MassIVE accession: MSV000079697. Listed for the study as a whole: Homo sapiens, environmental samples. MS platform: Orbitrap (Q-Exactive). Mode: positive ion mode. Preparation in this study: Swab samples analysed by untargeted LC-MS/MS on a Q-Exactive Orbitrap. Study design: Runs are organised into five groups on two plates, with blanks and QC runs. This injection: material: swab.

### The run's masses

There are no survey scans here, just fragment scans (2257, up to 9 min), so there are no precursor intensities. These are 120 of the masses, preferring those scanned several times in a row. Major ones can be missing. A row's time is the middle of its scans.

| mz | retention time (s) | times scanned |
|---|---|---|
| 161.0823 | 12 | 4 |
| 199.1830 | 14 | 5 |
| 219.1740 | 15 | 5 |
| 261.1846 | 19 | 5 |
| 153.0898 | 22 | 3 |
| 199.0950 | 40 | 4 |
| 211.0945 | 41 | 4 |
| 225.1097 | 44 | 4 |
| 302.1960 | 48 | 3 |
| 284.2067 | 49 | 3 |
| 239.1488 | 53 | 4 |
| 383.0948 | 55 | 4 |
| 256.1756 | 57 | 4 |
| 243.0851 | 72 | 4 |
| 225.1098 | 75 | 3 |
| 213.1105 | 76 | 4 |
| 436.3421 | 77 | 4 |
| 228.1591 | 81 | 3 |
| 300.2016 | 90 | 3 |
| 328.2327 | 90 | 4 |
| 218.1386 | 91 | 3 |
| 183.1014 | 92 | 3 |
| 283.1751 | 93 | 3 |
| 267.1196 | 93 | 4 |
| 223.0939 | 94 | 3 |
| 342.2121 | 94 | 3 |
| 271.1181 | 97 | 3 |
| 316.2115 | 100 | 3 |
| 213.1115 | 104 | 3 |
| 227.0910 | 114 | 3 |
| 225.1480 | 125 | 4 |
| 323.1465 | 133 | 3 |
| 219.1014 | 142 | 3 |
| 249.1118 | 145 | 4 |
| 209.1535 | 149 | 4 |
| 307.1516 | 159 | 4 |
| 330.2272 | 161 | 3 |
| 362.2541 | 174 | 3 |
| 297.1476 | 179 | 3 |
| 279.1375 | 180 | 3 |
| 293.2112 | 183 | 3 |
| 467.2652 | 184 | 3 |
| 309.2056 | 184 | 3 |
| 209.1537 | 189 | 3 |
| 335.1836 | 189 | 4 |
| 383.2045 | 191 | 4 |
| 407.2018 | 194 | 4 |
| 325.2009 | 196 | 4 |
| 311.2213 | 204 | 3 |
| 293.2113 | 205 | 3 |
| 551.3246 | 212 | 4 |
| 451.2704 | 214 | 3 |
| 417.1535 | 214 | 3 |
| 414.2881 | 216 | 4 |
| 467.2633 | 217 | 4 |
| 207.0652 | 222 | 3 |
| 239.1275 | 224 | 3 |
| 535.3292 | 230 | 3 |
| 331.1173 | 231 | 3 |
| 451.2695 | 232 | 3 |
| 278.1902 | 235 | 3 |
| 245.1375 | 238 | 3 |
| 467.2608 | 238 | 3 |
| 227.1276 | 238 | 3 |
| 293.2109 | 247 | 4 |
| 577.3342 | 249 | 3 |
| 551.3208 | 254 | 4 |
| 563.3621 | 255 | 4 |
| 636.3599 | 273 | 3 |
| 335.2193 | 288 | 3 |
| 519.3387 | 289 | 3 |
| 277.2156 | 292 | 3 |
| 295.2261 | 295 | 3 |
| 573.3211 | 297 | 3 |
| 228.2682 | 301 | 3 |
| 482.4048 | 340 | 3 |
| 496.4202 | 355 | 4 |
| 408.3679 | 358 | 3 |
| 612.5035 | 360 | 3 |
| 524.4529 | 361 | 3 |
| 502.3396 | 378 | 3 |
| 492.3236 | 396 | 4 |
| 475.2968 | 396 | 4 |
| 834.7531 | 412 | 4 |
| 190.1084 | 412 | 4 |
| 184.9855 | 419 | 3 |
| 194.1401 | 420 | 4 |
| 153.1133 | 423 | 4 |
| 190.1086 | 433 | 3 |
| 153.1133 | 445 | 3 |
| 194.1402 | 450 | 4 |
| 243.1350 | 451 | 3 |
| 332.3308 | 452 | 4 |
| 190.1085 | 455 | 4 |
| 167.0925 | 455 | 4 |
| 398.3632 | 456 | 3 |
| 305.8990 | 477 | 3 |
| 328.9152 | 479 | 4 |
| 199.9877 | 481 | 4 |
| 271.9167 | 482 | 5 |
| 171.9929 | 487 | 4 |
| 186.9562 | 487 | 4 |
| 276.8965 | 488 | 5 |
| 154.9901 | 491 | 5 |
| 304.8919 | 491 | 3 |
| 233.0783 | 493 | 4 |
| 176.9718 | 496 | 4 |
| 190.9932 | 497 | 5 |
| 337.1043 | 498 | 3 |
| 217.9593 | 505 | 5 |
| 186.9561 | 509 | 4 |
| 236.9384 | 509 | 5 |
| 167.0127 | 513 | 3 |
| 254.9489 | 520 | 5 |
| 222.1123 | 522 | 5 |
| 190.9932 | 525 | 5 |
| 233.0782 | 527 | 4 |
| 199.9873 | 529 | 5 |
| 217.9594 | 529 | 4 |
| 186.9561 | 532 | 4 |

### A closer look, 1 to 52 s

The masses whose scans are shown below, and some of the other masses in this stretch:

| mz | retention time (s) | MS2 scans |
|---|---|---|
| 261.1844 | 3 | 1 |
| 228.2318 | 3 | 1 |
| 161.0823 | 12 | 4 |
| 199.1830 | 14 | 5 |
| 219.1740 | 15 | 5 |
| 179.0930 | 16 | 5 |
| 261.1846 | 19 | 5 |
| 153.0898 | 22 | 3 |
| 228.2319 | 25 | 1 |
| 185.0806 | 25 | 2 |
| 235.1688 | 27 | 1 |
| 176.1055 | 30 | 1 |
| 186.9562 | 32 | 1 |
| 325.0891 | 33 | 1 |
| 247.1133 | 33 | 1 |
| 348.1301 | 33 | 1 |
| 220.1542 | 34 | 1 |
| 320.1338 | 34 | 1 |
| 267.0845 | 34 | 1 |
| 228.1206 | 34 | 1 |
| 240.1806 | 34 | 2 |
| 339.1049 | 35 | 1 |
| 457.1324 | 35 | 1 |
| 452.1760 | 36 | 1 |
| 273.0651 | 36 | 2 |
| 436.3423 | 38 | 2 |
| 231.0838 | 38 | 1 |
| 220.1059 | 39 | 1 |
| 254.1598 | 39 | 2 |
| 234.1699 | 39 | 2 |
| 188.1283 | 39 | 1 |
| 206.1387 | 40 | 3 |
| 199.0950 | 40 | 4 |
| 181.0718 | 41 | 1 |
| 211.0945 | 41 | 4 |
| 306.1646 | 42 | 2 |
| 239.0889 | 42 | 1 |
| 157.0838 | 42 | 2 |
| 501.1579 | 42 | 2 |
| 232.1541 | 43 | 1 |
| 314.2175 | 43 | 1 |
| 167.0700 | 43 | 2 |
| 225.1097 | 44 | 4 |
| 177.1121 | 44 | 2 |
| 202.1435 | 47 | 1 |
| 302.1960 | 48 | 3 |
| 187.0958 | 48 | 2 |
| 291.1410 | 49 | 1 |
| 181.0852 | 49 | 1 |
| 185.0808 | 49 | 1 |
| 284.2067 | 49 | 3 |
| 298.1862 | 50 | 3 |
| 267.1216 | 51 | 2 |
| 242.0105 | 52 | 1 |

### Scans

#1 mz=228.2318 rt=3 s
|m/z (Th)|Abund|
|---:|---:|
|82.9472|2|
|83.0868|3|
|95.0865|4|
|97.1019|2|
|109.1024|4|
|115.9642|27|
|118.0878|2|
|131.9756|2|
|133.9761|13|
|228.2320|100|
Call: The ion is C14H30NO+. This scan alone may not settle the call.

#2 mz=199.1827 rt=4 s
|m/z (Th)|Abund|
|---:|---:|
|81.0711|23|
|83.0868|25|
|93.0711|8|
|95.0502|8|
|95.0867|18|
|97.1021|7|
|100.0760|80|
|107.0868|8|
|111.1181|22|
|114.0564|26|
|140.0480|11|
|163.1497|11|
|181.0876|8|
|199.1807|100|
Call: By mass alone: 100.0760 C5H10NO+.

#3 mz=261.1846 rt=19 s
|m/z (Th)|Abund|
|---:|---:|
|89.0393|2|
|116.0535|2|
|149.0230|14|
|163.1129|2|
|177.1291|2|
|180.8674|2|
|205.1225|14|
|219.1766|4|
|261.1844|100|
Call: Tentative composition C17H25O2+. This scan alone may not settle the call.

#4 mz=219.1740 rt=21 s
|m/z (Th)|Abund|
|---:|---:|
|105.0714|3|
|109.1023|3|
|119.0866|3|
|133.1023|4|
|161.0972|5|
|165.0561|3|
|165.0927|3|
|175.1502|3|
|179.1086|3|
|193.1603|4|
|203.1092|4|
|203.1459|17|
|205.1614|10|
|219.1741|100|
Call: The ion is C15H23O+.

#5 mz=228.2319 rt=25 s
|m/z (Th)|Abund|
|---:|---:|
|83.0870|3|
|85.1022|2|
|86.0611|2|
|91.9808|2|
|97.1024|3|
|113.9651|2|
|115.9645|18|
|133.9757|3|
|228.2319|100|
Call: Tentative composition C14H30NO+. This scan alone may not settle the call.

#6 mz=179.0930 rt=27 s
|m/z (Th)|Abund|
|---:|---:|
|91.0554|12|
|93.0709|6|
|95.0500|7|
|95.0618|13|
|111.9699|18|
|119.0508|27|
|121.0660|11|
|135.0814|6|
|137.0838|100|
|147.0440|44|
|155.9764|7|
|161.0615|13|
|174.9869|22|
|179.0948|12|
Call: Tentative composition C8H11N4O+. This scan alone may not settle the call.

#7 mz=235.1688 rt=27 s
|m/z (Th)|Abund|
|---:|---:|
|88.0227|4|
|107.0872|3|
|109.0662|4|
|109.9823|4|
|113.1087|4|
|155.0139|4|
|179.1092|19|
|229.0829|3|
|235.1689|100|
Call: The ion is C15H23O2+. This scan alone may not settle the call.

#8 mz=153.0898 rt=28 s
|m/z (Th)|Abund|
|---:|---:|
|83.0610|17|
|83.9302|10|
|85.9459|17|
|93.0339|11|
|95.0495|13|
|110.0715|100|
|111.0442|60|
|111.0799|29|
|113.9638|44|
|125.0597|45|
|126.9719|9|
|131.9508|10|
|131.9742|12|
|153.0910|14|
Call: Reads as inorganic or metal-containing ion. This scan alone may not settle the call.

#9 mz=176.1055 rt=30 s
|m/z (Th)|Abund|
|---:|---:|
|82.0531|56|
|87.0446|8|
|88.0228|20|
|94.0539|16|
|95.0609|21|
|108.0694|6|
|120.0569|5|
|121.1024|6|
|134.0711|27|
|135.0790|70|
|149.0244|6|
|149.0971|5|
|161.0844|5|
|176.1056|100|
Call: By mass alone: 134.0711 C7H8N3+, 87.0446 C4H7O2+.

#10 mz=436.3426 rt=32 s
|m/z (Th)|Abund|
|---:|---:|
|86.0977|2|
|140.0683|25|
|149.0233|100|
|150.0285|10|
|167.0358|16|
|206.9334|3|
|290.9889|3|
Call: Tentative composition C26H46NO4+. Class: Benzene and substituted derivatives.
Peaks:
  149.0233 = C8H5O3+

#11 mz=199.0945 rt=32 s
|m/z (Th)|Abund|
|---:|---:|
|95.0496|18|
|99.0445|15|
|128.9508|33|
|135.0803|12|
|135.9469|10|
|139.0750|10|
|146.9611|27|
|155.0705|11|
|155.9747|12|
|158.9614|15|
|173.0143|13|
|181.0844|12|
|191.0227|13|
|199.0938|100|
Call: Tentative composition C8H16NaO4+. This ion alone may not settle the call.

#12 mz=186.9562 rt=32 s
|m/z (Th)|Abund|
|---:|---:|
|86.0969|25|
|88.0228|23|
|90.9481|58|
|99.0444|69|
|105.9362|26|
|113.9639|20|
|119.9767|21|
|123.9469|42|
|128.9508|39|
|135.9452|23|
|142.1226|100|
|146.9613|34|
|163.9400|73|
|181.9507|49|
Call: Reads as inorganic or metal-containing ion. This scan alone may not settle the call.

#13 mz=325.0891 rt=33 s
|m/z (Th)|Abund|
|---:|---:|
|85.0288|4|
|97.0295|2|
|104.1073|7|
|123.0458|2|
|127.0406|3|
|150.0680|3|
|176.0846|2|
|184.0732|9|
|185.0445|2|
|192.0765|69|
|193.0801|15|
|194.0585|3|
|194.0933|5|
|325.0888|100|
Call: Tentative composition C13H18NaO8+.
Peaks:
  325.0888 = C13H18NaO8+ precursor
  85.0288 = C4H5O2+

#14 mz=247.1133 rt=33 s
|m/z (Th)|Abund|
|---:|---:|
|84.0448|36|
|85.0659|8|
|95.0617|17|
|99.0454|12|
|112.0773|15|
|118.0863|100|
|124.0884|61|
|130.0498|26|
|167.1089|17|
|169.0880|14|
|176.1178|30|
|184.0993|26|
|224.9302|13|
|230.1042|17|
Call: By mass alone: 84.0448 C4H6NO+.

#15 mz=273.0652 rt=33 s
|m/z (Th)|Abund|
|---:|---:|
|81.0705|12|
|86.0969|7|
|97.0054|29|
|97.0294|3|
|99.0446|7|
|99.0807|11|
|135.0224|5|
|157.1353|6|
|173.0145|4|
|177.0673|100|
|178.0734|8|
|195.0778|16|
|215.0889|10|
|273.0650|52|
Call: By mass alone: 99.0807 C6H11O+, 99.0446 C5H7O2+, 86.0969 C5H12N+, 81.0705 C6H9+. Formula candidates: C14H15ClNaO2+, score 0.08.

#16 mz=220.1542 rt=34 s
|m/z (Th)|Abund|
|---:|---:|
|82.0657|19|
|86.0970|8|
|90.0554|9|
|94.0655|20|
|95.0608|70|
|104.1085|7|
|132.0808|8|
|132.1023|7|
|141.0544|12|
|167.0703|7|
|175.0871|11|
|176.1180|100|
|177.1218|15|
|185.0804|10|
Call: Tentative composition C10H22NO4+. This scan alone may not settle the call. Much of the strong signal is not assigned to this ion.

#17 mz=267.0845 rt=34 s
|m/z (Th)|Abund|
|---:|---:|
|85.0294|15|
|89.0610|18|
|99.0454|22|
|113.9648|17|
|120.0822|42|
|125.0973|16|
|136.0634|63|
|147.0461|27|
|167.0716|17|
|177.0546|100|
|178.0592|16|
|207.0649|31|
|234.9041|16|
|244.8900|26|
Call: Not annotated.

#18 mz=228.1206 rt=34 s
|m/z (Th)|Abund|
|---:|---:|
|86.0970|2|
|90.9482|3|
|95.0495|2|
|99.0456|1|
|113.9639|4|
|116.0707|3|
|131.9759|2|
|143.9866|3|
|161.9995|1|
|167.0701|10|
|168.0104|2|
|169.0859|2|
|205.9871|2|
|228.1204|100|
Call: Tentative composition C9H19NNaO4+. This ion alone may not settle the call.

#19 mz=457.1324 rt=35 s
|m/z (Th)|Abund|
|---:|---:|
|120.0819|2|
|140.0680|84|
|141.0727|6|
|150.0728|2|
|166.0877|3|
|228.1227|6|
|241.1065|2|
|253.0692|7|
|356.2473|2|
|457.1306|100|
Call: The ion is C18H26NaO12+. This ion alone may not settle the call.

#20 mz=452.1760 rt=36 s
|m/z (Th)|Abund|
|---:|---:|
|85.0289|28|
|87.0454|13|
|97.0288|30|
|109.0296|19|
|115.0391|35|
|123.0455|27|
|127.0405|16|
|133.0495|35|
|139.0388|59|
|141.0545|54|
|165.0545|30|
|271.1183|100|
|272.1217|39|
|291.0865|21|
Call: Tentatively COc1cc(OC2OC(COC3OCC(O)(CO)C3O)C(O)C(O)C2O)ccc1O or a related isomer (C18H26O12, [M+NH4]+).
Peaks:
  291.0865 = C15H15O6+
  271.1183 = C13H19O6+
  165.0545 = C9H9O3+
  141.0545 = C7H9O3+
  139.0388 = C7H7O3+
  133.0495 = C5H9O4+
  115.0391 = C5H7O3+
  97.0288 = C5H5O2+
  85.0289 = C4H5O2+

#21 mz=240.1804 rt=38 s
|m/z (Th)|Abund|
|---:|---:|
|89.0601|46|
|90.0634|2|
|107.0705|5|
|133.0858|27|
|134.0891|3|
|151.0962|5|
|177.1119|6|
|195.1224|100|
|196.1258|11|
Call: Likely 3,6,9,12-Tetraoxatetradecan-1-ol, CCOCCOCCOCCOCCO (C10H22O5, [M+NH4]+). Class: Organooxygen compounds.
Structure candidates for C10H22O5 [M+NH4]+, most likely first:
  3,6,9,12-Tetraoxatetradecan-1-ol, CCOCCOCCOCCOCCO 73%
  something else 27%
Peaks:
  195.1224 = C8H19O5+
  177.1119 = C8H17O4+
  151.0962 = C6H15O4+ (piece *OCCOCCOCCO)
  107.0705 = C4H11O3+ (piece *OCCOCCO)
  89.0601 = C4H9O2+

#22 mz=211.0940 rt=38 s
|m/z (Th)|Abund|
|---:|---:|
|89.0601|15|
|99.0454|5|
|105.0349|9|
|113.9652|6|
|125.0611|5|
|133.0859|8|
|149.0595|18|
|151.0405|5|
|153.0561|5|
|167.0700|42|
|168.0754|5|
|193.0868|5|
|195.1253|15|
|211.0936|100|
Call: Tentative composition C9H16NaO4+. This scan alone may not settle the call.

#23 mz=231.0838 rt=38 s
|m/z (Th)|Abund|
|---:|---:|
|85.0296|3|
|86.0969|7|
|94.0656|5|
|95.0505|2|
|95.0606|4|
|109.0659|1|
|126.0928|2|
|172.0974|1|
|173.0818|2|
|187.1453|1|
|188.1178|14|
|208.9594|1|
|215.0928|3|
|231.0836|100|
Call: By mass alone: 95.0606 C5H7N2+, 94.0656 C6H8N+.

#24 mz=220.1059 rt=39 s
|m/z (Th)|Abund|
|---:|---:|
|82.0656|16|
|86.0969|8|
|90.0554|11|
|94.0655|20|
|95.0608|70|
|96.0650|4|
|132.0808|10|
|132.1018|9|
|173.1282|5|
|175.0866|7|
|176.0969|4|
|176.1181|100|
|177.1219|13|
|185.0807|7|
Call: By mass alone: 95.0608 C5H7N2+, 94.0655 C6H8N+, 90.0554 C3H8NO2+, 86.0969 C5H12N+, 82.0656 C5H8N+.

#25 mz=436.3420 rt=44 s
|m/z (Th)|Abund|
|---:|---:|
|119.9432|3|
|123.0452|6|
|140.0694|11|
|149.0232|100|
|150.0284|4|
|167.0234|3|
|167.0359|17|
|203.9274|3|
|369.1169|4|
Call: C26H46NO4+; most likely C26H42O4 as [M+NH4]+. No structure assigned. Class: Benzene and substituted derivatives. This scan alone may not settle the call.
Structure candidates for C26H42O4 [M+NH4]+, most likely first:
  Dinonyl phthalate, CCCCCCCCCOC(=O)c1ccccc1C(=O)OCCCCCCCCC 10%
  Octyl decyl phthalate, CCCCCCCCCCOC(=O)c1ccccc1C(=O)OCCCCCCCC 5%
  1-O-heptyl 2-O-undecyl benzene-1,2-dicarboxylate, CCCCCCCCCCCOC(=O)c1ccccc1C(=O)OCCCCCCC 3%
  bis(2-ethylheptyl) benzene-1,2-dicarboxylate, CCCCCC(CC)COC(=O)c1ccccc1C(=O)OCC(CC)CCCCC 3%
  something else 79%
Peaks:
  149.0232 = C8H5O3+

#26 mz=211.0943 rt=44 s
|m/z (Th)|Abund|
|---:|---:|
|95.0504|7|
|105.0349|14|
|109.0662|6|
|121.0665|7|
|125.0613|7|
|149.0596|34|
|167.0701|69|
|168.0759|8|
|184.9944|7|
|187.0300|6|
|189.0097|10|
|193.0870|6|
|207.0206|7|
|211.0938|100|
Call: Tentative composition C9H16NaO4+. This scan alone may not settle the call.

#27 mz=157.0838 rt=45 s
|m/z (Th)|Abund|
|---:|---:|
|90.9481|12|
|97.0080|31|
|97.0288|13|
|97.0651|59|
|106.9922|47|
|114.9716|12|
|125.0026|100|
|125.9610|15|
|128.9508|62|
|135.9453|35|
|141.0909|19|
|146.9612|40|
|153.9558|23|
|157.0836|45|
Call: Tentative composition C6H14NaO3+. The call may need more than this one scan. Much of the strong signal is not assigned to this ion.

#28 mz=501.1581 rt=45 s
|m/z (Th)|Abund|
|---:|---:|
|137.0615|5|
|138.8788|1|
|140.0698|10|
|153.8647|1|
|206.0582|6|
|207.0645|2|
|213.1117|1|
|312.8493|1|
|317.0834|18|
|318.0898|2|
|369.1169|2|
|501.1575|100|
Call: Tentatively COc1cc(OC)c(OC2OC(COC3OCC(O)(CO)C3O)C(O)C(O)C2O)c(OC)c1 or a related isomer (C20H30O13, [M+Na]+). Class: Organooxygen compounds.
Peaks:
  501.1575 = C20H30NaO13+ precursor
  369.1169 = C15H22NaO9+
  317.0834 = C11H18NaO9+
  213.1117 = C11H17O4+
  207.0645 = C11H11O4+
  206.0582 = C11H10O4+•

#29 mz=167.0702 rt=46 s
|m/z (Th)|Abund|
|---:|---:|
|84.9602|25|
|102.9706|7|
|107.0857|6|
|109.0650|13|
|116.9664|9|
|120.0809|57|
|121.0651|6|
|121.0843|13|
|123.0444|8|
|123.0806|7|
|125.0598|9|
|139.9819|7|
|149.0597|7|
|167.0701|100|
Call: Precursor loses H2O to 149.0597, C2H2O to 125.0598, CO2 to 123.0806, CH2O2 to 121.0651. By mass alone: 125.0598 C7H9O2+, 123.0806 C8H11O+, 123.0444 C7H7O2+, 121.0651 C8H9O+, 109.0650 C7H9O+, 107.0857 C8H11+.

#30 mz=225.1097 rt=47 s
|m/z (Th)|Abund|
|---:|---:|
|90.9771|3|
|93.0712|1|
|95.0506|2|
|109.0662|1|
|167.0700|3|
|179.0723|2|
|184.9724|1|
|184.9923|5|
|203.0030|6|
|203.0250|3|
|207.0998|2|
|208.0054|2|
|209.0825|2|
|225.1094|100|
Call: Tentative composition C10H18NaO4+.

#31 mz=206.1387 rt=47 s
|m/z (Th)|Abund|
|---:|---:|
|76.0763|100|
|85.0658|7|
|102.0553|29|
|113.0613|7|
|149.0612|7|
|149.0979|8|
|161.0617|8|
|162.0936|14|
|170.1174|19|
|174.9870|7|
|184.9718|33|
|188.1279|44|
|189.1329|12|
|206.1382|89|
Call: [M+H]+ of C9H19NO4; probably Dexpanthenol, CC(C)(CO)C(O)C(=O)NCCCO or a near isomer.
Structure candidates for C9H19NO4 [M+H]+, most likely first:
  Dexpanthenol, CC(C)(CO)C(O)C(=O)NCCCO 48%
  CC(O)CNC(=O)C(O)C(C)(C)CO (in silico) 4%
  something else 48%
Peaks:
  206.1382 = C9H20NO4+ precursor
  188.1279 = C9H18NO3+
  170.1174 = C9H16NO2+
  102.0553 = C4H8NO2+
  85.0658 = C5H9O+
  76.0763 = C3H10NO+

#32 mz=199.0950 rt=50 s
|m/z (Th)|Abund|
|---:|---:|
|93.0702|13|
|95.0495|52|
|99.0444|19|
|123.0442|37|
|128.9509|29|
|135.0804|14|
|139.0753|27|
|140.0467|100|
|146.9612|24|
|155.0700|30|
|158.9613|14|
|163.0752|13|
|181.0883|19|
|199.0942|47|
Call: Precursor loses 2 H2O to 163.0752, CH2O2 + H2O to 135.0804. By mass alone: 155.0700 C8H11O3+, 135.0804 C9H11O+, 123.0442 C7H7O2+, 99.0444 C5H7O2+, 95.0495 C6H7O+, 93.0702 C7H9+.

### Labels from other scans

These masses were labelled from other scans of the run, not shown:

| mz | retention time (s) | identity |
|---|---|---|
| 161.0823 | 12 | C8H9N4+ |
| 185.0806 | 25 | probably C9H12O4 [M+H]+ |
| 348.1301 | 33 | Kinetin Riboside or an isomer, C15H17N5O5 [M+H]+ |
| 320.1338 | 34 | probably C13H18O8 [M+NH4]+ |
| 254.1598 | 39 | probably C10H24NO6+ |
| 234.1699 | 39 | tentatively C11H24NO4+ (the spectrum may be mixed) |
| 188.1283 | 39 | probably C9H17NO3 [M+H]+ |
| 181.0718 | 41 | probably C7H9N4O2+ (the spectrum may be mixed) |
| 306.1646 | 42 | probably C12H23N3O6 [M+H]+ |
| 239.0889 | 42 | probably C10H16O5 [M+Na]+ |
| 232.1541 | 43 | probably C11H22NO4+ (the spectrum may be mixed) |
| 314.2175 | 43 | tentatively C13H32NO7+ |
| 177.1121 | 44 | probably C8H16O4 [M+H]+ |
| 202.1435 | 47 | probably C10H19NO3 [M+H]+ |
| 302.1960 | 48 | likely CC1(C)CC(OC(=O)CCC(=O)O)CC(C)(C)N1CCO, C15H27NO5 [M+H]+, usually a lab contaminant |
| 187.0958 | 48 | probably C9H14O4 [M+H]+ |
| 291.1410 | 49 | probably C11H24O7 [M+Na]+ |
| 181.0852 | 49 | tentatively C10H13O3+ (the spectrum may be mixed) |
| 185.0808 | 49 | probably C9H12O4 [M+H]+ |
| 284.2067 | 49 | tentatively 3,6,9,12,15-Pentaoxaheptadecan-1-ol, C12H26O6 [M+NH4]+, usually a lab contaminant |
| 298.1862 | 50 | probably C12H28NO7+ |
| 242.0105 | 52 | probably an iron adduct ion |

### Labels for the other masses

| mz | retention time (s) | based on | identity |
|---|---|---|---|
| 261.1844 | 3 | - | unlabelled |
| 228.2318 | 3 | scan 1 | probably C14H30NO+ |
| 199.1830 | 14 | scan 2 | unlabelled |
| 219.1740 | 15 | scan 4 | probably C15H23O+ |
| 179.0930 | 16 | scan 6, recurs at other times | tentatively C8H11N4O+ (perhaps background, or a peak's tail) |
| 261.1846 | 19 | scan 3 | tentatively C17H25O2+ |
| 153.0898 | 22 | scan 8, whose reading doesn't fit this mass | unlabelled |
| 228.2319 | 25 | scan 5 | tentatively C14H30NO+ |
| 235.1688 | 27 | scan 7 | probably C15H23O2+ |
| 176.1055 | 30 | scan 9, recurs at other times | unlabelled (perhaps background, or a peak's tail) |
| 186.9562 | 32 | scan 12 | probably an inorganic or metal-containing ion |
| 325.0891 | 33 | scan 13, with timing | probably [M+Na]+ of the molecule that gives 320.1338 (C13H18O8) |
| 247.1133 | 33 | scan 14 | unlabelled |
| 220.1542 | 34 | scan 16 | tentatively C10H22NO4+ (the spectrum may be mixed) |
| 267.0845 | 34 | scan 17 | unlabelled |
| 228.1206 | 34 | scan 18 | tentatively C9H19NNaO4+ |
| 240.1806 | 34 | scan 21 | likely 3,6,9,12-Tetraoxatetradecan-1-ol, C10H22O5 [M+NH4]+, usually a lab contaminant |
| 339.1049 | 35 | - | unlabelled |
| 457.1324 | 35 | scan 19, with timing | probably [M+Na]+ of the molecule that gives 452.1760 (C18H26O12) |
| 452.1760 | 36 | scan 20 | tentatively COc1cc(OC2OC(COC3OCC(O)(CO)C3O)C(O)C(O)C2O)ccc1O or an isomer, C18H26O12 [M+NH4]+ |
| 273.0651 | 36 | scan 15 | unlabelled |
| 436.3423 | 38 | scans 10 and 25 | probably C26H42O4 [M+NH4]+ |
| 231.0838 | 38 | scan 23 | unlabelled |
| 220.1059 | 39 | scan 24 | unlabelled |
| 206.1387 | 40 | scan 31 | likely Dexpanthenol or an isomer, C9H19NO4 [M+H]+ |
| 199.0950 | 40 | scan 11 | tentatively C8H16NaO4+ |
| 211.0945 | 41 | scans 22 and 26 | tentatively C9H16NaO4+ |
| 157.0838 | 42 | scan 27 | tentatively C6H14NaO3+ (the spectrum may be mixed) |
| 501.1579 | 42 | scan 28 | tentatively COc1cc(OC)c(OC2OC(COC3OCC(O)(CO)C3O)C(O)C(O)C2O)c(OC)c1 or an isomer, C20H30O13 [M+Na]+ |
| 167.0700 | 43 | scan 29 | unlabelled |
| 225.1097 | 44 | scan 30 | tentatively C10H18NaO4+ |
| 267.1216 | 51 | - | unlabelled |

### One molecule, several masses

- At 34 s, 2 masses probably come from one molecule, C13H18O8: 320.1338 [M+NH4]+ and 325.0891 [M+Na]+.
- At 36 s, 2 masses probably come from one molecule, tentatively COc1cc(OC2OC(COC3OCC(O)(CO)C3O)C(O)C(O)C2O)ccc1O or an isomer (C18H26O12): 452.1760 [M+NH4]+ and 457.1324 [M+Na]+.